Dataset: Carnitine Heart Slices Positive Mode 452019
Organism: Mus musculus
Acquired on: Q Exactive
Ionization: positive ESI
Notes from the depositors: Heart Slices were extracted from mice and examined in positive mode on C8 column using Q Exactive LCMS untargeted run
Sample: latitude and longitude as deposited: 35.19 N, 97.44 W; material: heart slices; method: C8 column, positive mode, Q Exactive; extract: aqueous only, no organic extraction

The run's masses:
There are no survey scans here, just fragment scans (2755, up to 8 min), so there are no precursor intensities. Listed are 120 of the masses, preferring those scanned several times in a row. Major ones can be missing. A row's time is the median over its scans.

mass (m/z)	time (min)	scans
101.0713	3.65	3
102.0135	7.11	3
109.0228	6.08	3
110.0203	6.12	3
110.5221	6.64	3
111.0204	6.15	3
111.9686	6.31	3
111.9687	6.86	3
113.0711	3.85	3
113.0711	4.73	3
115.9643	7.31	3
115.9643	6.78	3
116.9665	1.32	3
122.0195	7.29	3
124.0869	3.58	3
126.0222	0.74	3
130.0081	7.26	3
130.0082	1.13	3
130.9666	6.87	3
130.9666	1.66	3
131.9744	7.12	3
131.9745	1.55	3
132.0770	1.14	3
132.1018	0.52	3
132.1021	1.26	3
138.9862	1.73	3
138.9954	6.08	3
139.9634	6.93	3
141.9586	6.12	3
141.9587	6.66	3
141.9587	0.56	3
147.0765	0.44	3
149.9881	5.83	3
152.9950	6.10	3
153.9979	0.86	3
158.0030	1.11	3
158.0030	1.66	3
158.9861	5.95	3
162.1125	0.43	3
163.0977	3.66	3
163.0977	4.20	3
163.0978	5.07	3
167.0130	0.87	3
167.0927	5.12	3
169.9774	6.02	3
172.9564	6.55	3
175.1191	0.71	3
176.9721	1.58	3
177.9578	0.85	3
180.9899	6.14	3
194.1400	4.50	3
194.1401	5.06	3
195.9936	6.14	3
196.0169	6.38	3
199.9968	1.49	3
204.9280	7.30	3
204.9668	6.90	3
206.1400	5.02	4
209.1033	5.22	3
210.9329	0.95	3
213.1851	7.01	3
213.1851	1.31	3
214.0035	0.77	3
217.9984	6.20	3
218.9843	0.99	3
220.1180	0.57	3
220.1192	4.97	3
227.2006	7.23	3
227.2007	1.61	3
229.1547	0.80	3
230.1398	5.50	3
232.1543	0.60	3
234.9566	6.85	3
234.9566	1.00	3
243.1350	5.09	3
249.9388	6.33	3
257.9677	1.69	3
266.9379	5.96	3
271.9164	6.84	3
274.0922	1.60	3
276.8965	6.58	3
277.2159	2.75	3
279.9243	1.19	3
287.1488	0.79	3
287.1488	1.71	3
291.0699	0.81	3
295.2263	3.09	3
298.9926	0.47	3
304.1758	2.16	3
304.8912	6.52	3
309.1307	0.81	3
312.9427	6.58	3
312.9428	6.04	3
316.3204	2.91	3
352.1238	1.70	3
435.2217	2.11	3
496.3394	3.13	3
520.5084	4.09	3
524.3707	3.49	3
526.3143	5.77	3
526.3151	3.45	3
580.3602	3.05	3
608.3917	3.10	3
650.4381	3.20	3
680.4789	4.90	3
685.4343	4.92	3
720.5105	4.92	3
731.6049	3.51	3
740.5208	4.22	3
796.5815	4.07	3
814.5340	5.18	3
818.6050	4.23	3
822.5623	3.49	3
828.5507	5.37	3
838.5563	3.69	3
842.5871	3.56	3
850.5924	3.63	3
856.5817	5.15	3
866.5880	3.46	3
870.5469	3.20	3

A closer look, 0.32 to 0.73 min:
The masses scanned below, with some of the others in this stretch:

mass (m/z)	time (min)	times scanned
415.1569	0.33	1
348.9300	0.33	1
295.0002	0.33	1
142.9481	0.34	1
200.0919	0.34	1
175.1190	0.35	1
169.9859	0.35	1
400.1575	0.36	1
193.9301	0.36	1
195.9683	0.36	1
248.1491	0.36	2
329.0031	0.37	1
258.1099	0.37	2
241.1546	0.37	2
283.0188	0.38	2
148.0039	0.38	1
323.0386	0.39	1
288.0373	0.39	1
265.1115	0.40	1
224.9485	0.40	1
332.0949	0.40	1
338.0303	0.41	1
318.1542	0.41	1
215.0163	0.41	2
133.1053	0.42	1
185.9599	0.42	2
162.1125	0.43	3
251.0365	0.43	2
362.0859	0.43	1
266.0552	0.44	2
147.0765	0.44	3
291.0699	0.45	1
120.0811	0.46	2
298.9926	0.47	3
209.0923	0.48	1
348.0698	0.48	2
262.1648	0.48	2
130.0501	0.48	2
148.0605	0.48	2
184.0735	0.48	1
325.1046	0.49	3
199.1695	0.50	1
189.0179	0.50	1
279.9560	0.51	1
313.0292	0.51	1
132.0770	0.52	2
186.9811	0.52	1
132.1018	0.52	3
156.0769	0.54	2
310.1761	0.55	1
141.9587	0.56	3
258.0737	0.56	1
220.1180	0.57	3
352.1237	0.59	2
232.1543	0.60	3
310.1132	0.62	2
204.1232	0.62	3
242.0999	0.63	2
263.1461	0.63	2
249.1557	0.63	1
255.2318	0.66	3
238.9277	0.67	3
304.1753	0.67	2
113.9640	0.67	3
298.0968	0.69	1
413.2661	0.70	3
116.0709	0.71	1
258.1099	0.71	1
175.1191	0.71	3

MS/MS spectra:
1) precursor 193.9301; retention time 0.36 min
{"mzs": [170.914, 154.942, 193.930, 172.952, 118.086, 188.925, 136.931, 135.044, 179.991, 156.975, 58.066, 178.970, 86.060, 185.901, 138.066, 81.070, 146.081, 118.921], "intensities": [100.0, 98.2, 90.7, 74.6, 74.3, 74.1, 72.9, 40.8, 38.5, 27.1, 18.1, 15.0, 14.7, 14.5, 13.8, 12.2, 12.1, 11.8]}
Reads as iron adduct ion (FeC3H5NO3Cl+). This scan alone may not settle the call.

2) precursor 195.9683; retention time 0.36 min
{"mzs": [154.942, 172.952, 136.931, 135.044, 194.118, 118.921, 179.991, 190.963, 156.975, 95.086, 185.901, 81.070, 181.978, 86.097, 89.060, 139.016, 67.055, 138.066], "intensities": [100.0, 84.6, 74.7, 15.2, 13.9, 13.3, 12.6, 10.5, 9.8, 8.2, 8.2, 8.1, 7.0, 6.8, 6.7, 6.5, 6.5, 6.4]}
Likely metal adduct ion.

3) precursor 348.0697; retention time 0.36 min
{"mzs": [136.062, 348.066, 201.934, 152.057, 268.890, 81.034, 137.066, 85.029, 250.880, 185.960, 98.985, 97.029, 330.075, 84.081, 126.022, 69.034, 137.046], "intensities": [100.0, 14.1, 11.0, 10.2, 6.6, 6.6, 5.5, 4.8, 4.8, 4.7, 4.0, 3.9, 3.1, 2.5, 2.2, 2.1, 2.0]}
Likely 3'-AMP, Nc1ncnc2c1ncn2C1OC(CO)C(OP(=O)(O)O)C1O or a close isomer (C10H14N5O7P, [M+H]+). Class: Purine nucleotides.
Peak formulas, by exact mass: 85.029 C4H5O2+; 81.034 C5H5O+

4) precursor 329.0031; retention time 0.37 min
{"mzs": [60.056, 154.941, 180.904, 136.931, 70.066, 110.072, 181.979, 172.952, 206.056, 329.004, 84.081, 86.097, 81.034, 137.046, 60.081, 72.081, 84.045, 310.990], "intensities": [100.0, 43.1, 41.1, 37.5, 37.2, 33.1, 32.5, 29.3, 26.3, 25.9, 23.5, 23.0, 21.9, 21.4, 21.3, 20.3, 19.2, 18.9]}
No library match. No formula scored well. By mass alone: 137.046 C5H5N4O+, 110.072 C5H8N3+, 86.097 C5H12N+, 84.081 C5H10N+, 84.045 C4H6NO+, 81.034 C5H5O+, 72.081 C4H10N+, 70.066 C4H8N+, 60.081 C3H10N+. Possible markers: 110.072 (histidine immonium), 84.081 (lysine or pipecolate immonium), 84.045 (glutamate or glutamine fragment).

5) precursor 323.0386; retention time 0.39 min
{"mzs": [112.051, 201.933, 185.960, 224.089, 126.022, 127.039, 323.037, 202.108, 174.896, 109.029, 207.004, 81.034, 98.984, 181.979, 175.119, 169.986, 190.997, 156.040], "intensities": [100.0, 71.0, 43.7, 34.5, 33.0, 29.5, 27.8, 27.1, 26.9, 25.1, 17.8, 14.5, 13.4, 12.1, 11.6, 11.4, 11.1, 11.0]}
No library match. No formula scored well. Precursor loses C5H8O4 to 190.997. By mass alone: 112.051 C4H6N3O+, 109.029 C6H5O2+, 81.034 C5H5O+.

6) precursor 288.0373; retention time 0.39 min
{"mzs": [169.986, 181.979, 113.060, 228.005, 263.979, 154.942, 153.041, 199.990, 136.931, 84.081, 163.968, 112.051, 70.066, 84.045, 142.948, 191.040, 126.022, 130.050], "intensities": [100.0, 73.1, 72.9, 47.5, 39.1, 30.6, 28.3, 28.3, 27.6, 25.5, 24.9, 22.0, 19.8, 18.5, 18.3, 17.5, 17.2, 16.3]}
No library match. No formula scored well. By mass alone: 130.050 C5H8NO3+, 112.051 C4H6N3O+, 84.081 C5H10N+, 84.045 C4H6NO+, 70.066 C4H8N+. Possible markers: 84.081 (lysine or pipecolate immonium), 84.045 (glutamate or glutamine fragment), 70.066 (proline immonium).

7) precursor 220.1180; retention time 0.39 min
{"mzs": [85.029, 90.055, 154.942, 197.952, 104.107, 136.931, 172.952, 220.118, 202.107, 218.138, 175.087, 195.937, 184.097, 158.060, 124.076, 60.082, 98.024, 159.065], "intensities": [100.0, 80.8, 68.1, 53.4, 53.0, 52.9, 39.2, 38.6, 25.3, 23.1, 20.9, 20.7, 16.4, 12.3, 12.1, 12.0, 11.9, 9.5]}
Tentatively pantothenic acid, CC(C)(CO)C(O)C(=O)NCCC(=O)O (C9H17NO5, [M+H]+).
Peak formulas, by exact mass: 220.118 precursor; 202.107 C9H16NO4+ loss of H2O; 184.097 C9H14NO3+ loss of 2 H2O; 159.065 C7H11O4+ loss of C2H7NO; 124.076 C7H10NO+; 104.107 C5H14NO+; 98.024 C4H4NO2+; 90.055 C3H8NO2+; 85.029 C4H5O2+; 60.082 C3H10N+
Chance of each structure for C9H17NO5 [M+H]+: pantothenic acid, CC(C)(CO)C(O)C(=O)NCCC(=O)O, p=65%; CC(C)(CO)C(O)C(=O)OCCC(N)=O, p=8%; 3-[(2,4-dihydroxy-4-methylpentanoyl)amino]propanoic acid, CC(C)(O)CC(O)C(=O)NCCC(=O)O, p=6%; 3-[(3,5-dihydroxy-3-methylpentanoyl)amino]propanoic acid, CC(O)(CCO)CC(=O)NCCC(=O)O, p=4%; not listed, p=17%

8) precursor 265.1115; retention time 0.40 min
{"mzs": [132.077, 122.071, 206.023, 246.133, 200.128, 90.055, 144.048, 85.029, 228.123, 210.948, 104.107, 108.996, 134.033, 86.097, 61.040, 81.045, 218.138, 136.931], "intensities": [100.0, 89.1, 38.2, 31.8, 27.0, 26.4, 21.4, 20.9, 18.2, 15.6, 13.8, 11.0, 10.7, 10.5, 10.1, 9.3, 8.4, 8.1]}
Ion formula C12H17N4OS+; adduct and structure open. Much of the strong signal is not assigned to this ion.

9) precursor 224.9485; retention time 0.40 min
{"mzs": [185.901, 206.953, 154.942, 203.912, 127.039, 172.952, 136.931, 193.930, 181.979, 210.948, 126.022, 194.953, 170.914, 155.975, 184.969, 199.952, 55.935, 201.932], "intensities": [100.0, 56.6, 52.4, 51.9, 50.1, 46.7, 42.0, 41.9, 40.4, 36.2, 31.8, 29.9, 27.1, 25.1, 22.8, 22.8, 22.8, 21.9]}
Likely inorganic or metal-containing ion.

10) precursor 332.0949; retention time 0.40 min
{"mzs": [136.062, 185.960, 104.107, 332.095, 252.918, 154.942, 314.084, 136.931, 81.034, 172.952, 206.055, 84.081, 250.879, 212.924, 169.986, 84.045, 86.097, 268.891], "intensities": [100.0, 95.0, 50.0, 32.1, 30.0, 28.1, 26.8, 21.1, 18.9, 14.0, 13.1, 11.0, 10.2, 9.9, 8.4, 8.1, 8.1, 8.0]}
Best ion formula, uncertain: C11H19NNaO9+. This scan alone may not settle the call.

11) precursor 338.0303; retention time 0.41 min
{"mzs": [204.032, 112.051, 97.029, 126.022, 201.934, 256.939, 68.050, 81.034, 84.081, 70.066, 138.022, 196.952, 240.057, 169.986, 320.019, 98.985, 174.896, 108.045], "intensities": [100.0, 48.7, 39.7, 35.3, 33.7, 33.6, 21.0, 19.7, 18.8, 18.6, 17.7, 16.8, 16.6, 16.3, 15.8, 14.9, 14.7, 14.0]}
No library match. Tentative formulas, best first: C9H14N3O7P2+, score 0.11. By mass alone: 112.051 C4H6N3O+, 108.045 C6H6NO+, 97.029 C5H5O2+, 84.081 C5H10N+, 81.034 C5H5O+, 70.066 C4H8N+, 68.050 C4H6N+. Possible markers: 84.081 (lysine or pipecolate immonium), 70.066 (proline immonium).

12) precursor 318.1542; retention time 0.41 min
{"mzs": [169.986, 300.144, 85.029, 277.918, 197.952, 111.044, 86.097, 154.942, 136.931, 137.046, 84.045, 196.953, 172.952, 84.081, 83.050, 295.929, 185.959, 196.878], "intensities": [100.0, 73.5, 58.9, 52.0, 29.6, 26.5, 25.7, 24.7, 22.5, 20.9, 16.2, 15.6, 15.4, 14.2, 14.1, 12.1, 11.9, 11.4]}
Best ion formula, uncertain: C14H24NO7+.
Peak formulas, by exact mass: 300.144 C14H22NO6+ loss of H2O; 137.046 C4H9O5+; 111.044 C6H7O2+; 86.097 C5H12N+; 85.029 C4H5O2+; 84.081 C5H10N+; 84.045 C4H6NO+; 83.050 C5H7O+

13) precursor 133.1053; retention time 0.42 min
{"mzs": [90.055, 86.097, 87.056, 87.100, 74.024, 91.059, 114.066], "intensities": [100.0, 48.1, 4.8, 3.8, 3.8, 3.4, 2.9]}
Likely formula C6H13NO2 ([M+H]+, ion C6H14NO2+). The selected precursor is its M+1 isotope peak.

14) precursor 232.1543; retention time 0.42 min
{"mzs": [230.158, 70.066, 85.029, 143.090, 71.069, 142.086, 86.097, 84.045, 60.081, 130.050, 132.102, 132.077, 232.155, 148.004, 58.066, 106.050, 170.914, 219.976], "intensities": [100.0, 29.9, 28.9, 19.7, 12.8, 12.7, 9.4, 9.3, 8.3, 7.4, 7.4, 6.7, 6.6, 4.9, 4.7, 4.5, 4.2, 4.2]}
Ion formula C11H22NO4+; adduct and structure open. This scan alone may not settle the call. Much of the strong signal is not assigned to this ion.

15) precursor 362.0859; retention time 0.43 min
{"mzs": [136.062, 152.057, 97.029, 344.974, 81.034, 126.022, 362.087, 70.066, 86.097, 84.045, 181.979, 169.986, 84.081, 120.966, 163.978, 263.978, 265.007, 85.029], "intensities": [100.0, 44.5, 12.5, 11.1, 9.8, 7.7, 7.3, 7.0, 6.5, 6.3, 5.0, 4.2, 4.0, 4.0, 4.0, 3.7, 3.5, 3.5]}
Likely formula C11H16N5O7P ([M+H]+, ion C11H17N5O7P+).
Peak formulas, by exact mass: 362.087 precursor; 97.029 C5H5O2+; 86.097 C5H12N+; 84.081 C5H10N+; 84.045 C4H6NO+; 81.034 C5H5O+; 70.066 C4H8N+

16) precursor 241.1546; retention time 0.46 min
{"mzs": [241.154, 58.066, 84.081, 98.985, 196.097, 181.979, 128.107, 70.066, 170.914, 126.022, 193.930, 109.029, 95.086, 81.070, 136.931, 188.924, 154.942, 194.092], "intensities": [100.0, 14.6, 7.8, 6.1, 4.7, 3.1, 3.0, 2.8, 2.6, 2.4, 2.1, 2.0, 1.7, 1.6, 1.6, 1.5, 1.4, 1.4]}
Best ion formula, uncertain: C12H21N2O3+. This scan alone may not settle the call.
Peak formulas, by exact mass: 241.154 precursor; 196.097 C10H14NO3+ loss of C2H7N; 128.107 C7H14NO+; 109.029 C6H5O2+; 95.086 C7H11+; 84.081 C5H10N+; 81.070 C6H9+; 70.066 C4H8N+; 58.066 C3H8N+

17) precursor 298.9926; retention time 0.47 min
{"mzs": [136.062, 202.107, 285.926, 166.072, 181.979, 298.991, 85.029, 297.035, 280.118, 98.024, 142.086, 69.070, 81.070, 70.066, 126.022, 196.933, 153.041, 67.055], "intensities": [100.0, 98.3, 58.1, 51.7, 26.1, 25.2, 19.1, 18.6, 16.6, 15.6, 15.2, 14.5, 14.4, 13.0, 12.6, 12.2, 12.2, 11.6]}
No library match. No formula scored well. By mass alone: 98.024 C4H4NO2+, 85.029 C4H5O2+, 81.070 C6H9+, 70.066 C4H8N+, 69.070 C5H9+, 67.055 C5H7+.

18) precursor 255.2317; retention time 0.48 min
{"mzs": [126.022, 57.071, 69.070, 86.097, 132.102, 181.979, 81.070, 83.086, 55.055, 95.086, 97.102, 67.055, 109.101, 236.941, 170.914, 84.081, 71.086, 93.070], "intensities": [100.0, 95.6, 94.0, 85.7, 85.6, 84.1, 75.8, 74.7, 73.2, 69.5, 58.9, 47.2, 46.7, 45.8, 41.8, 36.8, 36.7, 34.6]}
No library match. No formula scored well. By mass alone: 109.101 C8H13+, 97.102 C7H13+, 95.086 C7H11+, 83.086 C6H11+, 81.070 C6H9+, 71.086 C5H11+, 69.070 C5H9+, 67.055 C5H7+, 57.071 C4H9+, 55.055 C4H7+.

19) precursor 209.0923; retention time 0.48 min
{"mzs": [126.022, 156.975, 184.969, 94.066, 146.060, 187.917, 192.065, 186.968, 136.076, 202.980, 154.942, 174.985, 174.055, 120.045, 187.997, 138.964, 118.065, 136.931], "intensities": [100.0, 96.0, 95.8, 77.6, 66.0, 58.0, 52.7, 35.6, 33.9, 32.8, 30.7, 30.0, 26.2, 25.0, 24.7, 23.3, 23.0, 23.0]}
Likely Kynurenine, Nc1ccccc1C(=O)CC(N)C(=O)O (C10H12N2O3, [M+H]+). Much of the strong signal is not assigned to this ion.

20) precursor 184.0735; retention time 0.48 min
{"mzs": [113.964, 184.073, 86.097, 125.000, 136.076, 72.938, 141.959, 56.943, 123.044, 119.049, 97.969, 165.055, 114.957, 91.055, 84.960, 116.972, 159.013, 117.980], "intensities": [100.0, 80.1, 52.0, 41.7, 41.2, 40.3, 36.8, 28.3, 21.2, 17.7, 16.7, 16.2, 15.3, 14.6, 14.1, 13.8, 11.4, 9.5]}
Ion formula C5H15NO4P+; adduct and structure open. Much of the strong signal is not assigned to this ion.

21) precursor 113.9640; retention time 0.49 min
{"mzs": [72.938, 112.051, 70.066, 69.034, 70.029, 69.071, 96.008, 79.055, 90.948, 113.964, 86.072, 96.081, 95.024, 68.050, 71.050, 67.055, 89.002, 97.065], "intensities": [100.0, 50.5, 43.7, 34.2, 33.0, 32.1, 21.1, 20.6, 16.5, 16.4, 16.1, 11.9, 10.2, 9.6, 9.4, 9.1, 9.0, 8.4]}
Reads as iron adduct ion (FeC2H4NO+). This scan alone may not settle the call.

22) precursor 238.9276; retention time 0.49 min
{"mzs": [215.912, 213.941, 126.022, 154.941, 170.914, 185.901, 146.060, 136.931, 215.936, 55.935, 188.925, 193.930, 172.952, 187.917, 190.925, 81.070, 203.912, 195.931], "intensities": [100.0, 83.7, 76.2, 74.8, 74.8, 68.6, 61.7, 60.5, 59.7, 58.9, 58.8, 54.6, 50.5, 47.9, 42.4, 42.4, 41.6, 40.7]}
Likely inorganic or metal-containing ion. This scan alone may not settle the call.

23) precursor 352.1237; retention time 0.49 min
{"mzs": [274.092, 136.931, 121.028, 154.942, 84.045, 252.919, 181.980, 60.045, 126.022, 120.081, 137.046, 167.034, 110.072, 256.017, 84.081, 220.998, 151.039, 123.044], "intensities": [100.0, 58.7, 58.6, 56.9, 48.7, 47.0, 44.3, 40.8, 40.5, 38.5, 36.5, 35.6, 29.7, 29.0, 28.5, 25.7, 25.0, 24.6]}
Likely formula C13H21NO10 ([M+H]+, ion C13H22NO10+).
Peak formulas, by exact mass: 274.092 C11H16NO7+ loss of C2H6O3; 167.034 C8H7O4+; 151.039 C8H7O3+; 137.046 C4H9O5+; 123.044 C7H7O2+; 121.028 C7H5O2+; 120.081 C8H10N+; 84.081 C5H10N+; 84.045 C4H6NO+; 60.045 C2H6NO+
Chance of each structure for C13H21NO10 [M+H]+: N-Acetyl-9-O-acetylneuraminic acid, CC(=O)NC1C(O)CC(O)(C(=O)O)OC1C(O)C(O)COC(C)=O, p=23%; 7-O-Acetyl-N-acetylneuraminic acid, CC(=O)NC1C(O)CC(O)(C(=O)O)OC1C(OC(C)=O)C(O)CO, p=6%; CC(=O)NC1C(OC(C)=O)CC(O)(C(=O)O)OC1C(O)C(O)CO, p=5%; not listed, p=66%

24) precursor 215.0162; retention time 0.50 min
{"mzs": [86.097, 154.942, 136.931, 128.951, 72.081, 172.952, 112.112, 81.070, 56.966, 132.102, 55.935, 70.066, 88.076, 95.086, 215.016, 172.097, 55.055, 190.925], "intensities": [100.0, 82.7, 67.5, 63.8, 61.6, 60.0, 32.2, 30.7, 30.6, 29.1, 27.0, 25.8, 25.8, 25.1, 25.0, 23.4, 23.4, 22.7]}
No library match. No formula scored well.

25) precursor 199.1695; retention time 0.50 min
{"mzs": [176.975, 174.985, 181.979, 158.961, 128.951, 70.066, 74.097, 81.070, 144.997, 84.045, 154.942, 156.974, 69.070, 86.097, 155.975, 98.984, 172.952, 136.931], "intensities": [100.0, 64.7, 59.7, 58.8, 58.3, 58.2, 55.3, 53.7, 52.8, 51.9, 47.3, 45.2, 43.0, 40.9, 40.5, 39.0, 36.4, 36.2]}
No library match. No formula scored well. By mass alone: 81.070 C6H9+, 69.070 C5H9+.

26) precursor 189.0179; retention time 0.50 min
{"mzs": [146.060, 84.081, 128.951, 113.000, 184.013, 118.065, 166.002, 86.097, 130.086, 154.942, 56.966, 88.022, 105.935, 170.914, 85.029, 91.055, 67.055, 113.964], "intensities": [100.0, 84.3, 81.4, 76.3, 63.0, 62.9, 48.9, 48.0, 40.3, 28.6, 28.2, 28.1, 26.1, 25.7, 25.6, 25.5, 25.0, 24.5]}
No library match. No formula scored well. By mass alone: 85.029 C4H5O2+.

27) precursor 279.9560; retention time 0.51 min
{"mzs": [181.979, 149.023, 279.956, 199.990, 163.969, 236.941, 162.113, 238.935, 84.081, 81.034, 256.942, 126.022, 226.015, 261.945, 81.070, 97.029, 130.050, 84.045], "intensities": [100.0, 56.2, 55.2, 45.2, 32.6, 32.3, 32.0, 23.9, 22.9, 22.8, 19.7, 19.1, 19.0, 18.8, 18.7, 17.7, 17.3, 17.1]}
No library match. No formula scored well. Precursor loses HPO3 to 199.990, H3PO4 to 181.979.

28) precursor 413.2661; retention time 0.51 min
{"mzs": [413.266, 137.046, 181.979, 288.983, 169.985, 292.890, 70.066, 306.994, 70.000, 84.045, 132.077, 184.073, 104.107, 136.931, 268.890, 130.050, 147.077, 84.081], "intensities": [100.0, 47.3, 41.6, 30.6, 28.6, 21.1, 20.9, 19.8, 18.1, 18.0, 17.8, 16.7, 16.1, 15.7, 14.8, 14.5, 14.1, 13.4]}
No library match. No formula scored well. By mass alone: 147.077 C5H11N2O3+, 130.050 C5H8NO3+, 104.107 C5H14NO+, 84.081 C5H10N+, 84.045 C4H6NO+, 70.066 C4H8N+. Possible markers: 104.107 (choline), 84.081 (lysine or pipecolate immonium), 84.045 (glutamate or glutamine fragment).

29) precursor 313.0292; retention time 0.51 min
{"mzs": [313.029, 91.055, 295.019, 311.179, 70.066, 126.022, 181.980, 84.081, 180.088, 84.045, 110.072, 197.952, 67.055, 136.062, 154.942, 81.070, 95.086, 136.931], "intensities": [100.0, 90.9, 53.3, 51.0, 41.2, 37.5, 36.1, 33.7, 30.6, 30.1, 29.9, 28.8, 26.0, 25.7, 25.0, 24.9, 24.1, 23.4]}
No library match. No formula scored well. Precursor loses H2O to 295.019. By mass alone: 110.072 C5H8N3+, 95.086 C7H11+, 91.055 C7H7+, 84.081 C5H10N+, 84.045 C4H6NO+, 81.070 C6H9+, 70.066 C4H8N+, 67.055 C5H7+. Possible markers: 110.072 (histidine immonium), 91.055 (benzyl or tropylium), 84.081 (lysine or pipecolate immonium).

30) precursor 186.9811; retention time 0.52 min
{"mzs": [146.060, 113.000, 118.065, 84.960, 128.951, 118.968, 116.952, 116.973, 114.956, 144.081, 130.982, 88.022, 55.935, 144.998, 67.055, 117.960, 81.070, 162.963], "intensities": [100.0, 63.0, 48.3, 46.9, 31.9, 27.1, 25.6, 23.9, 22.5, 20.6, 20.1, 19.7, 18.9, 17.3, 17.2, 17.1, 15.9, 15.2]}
Likely inorganic or metal-containing ion. This scan alone may not settle the call.

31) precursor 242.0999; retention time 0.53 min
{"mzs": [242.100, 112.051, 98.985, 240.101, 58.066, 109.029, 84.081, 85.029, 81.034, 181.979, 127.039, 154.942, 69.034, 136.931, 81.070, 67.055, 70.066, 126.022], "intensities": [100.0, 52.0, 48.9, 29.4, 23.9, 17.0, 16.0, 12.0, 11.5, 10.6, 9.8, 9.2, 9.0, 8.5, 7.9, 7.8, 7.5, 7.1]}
Appears at about the same time as scan 7, and together they fit one molecule, C9H17NO5, as [M+H]+ there and [M+Na]+ here. The ion is then C9H17NNaO5+.
Peak formulas, by exact mass: 242.100 precursor; 127.039 C6H7O3+; 109.029 C6H5O2+; 85.029 C4H5O2+; 84.081 C5H10N+; 81.070 C6H9+; 81.034 C5H5O+; 70.066 C4H8N+; 69.034 C4H5O+; 67.055 C5H7+; 58.066 C3H8N+
Chance of each structure for C9H17NO5 [M+Na]+: pantothenic acid, CC(C)(CO)C(O)C(=O)NCCC(=O)O, p=11%; not listed, p=89%

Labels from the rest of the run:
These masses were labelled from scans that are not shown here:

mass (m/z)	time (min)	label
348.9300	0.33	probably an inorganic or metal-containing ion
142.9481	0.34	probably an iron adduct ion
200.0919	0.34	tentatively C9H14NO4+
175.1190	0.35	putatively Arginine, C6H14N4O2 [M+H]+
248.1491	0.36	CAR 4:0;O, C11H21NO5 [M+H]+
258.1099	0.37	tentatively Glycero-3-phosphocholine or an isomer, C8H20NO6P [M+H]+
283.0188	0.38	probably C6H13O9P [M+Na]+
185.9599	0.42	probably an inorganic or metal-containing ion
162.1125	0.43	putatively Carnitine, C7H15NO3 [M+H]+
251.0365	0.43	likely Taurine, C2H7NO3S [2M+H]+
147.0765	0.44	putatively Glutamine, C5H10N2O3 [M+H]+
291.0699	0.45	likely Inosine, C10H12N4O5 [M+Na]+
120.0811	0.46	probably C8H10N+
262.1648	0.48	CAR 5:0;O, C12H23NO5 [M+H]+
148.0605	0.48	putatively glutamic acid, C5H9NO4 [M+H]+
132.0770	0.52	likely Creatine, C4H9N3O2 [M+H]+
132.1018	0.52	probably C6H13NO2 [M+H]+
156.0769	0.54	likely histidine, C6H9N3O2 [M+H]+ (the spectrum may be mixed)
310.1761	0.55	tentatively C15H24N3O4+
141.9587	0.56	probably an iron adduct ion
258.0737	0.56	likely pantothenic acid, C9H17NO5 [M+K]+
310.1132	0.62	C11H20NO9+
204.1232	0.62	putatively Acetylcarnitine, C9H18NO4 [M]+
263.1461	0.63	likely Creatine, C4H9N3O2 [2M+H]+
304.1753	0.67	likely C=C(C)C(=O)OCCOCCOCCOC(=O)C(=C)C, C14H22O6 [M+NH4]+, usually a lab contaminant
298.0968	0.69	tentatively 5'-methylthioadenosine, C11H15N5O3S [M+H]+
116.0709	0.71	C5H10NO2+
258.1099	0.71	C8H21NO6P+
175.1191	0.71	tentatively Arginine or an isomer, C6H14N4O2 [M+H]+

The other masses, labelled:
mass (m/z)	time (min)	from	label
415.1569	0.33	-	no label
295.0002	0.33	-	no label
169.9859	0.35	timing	probably [M+2Na-H]+ of the molecule that gives 251.0365 (likely Taurine)
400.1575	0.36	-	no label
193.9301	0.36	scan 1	probably an iron adduct ion
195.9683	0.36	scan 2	probably a metal adduct ion
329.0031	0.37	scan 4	no label
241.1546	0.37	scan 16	tentatively C12H21N2O3+
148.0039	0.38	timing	probably [M+Na]+ of the molecule that gives 251.0365 (likely Taurine)
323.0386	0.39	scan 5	no label
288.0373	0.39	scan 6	no label
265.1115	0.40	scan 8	probably C12H17N4OS+ (the spectrum may be mixed)
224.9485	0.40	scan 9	probably an inorganic or metal-containing ion
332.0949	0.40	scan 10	tentatively C11H19NNaO9+
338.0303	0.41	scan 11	no label
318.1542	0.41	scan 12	tentatively C14H24NO7+
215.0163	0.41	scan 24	no label
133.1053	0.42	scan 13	perhaps an isotope peak of C6H14NO2+
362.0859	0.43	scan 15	probably C11H16N5O7P [M+H]+
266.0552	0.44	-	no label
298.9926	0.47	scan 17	no label
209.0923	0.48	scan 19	likely Kynurenine, C10H12N2O3 [M+H]+ (the spectrum may be mixed)
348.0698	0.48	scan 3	likely 3'-AMP or an isomer, C10H14N5O7P [M+H]+
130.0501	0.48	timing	probably [M+H-NH3]+ of the molecule that gives 147.0765 (putatively Glutamine)
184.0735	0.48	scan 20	probably C5H15NO4P+ (the spectrum may be mixed)
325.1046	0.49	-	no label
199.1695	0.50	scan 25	no label
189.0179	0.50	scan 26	no label
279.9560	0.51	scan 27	no label
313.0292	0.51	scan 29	no label
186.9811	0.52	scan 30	probably an inorganic or metal-containing ion
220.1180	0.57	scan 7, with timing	probably [M+H]+ of the molecule that gives 258.0737 (likely pantothenic acid)
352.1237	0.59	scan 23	probably C13H21NO10 [M+H]+
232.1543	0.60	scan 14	probably C11H22NO4+ (the spectrum may be mixed)
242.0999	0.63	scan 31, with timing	probably [M+Na]+ of the molecule that gives 258.0737 (likely pantothenic acid)
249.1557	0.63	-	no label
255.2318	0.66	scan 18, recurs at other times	no label (perhaps background, or a peak's tail)
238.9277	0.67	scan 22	probably an inorganic or metal-containing ion
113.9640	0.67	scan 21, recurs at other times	probably an iron adduct ion (perhaps background, or a peak's tail)
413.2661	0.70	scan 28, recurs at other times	no label (perhaps background, or a peak's tail)

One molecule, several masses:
- At 0.43 min, 3 masses probably come from one molecule, likely Taurine (C2H7NO3S): 251.0365 [2M+H]+, 148.0039 [M+Na]+ and 169.9859 [M+2Na-H]+.
- At 0.44 min, 2 masses probably come from one molecule, putatively Glutamine (C5H10N2O3): 147.0765 [M+H]+ and 130.0501 [M+H-NH3]+.
- At 0.56 min, 3 masses probably come from one molecule, likely pantothenic acid (C9H17NO5): 258.0737 [M+K]+, 220.1180 [M+H]+ and 242.0999 [M+Na]+.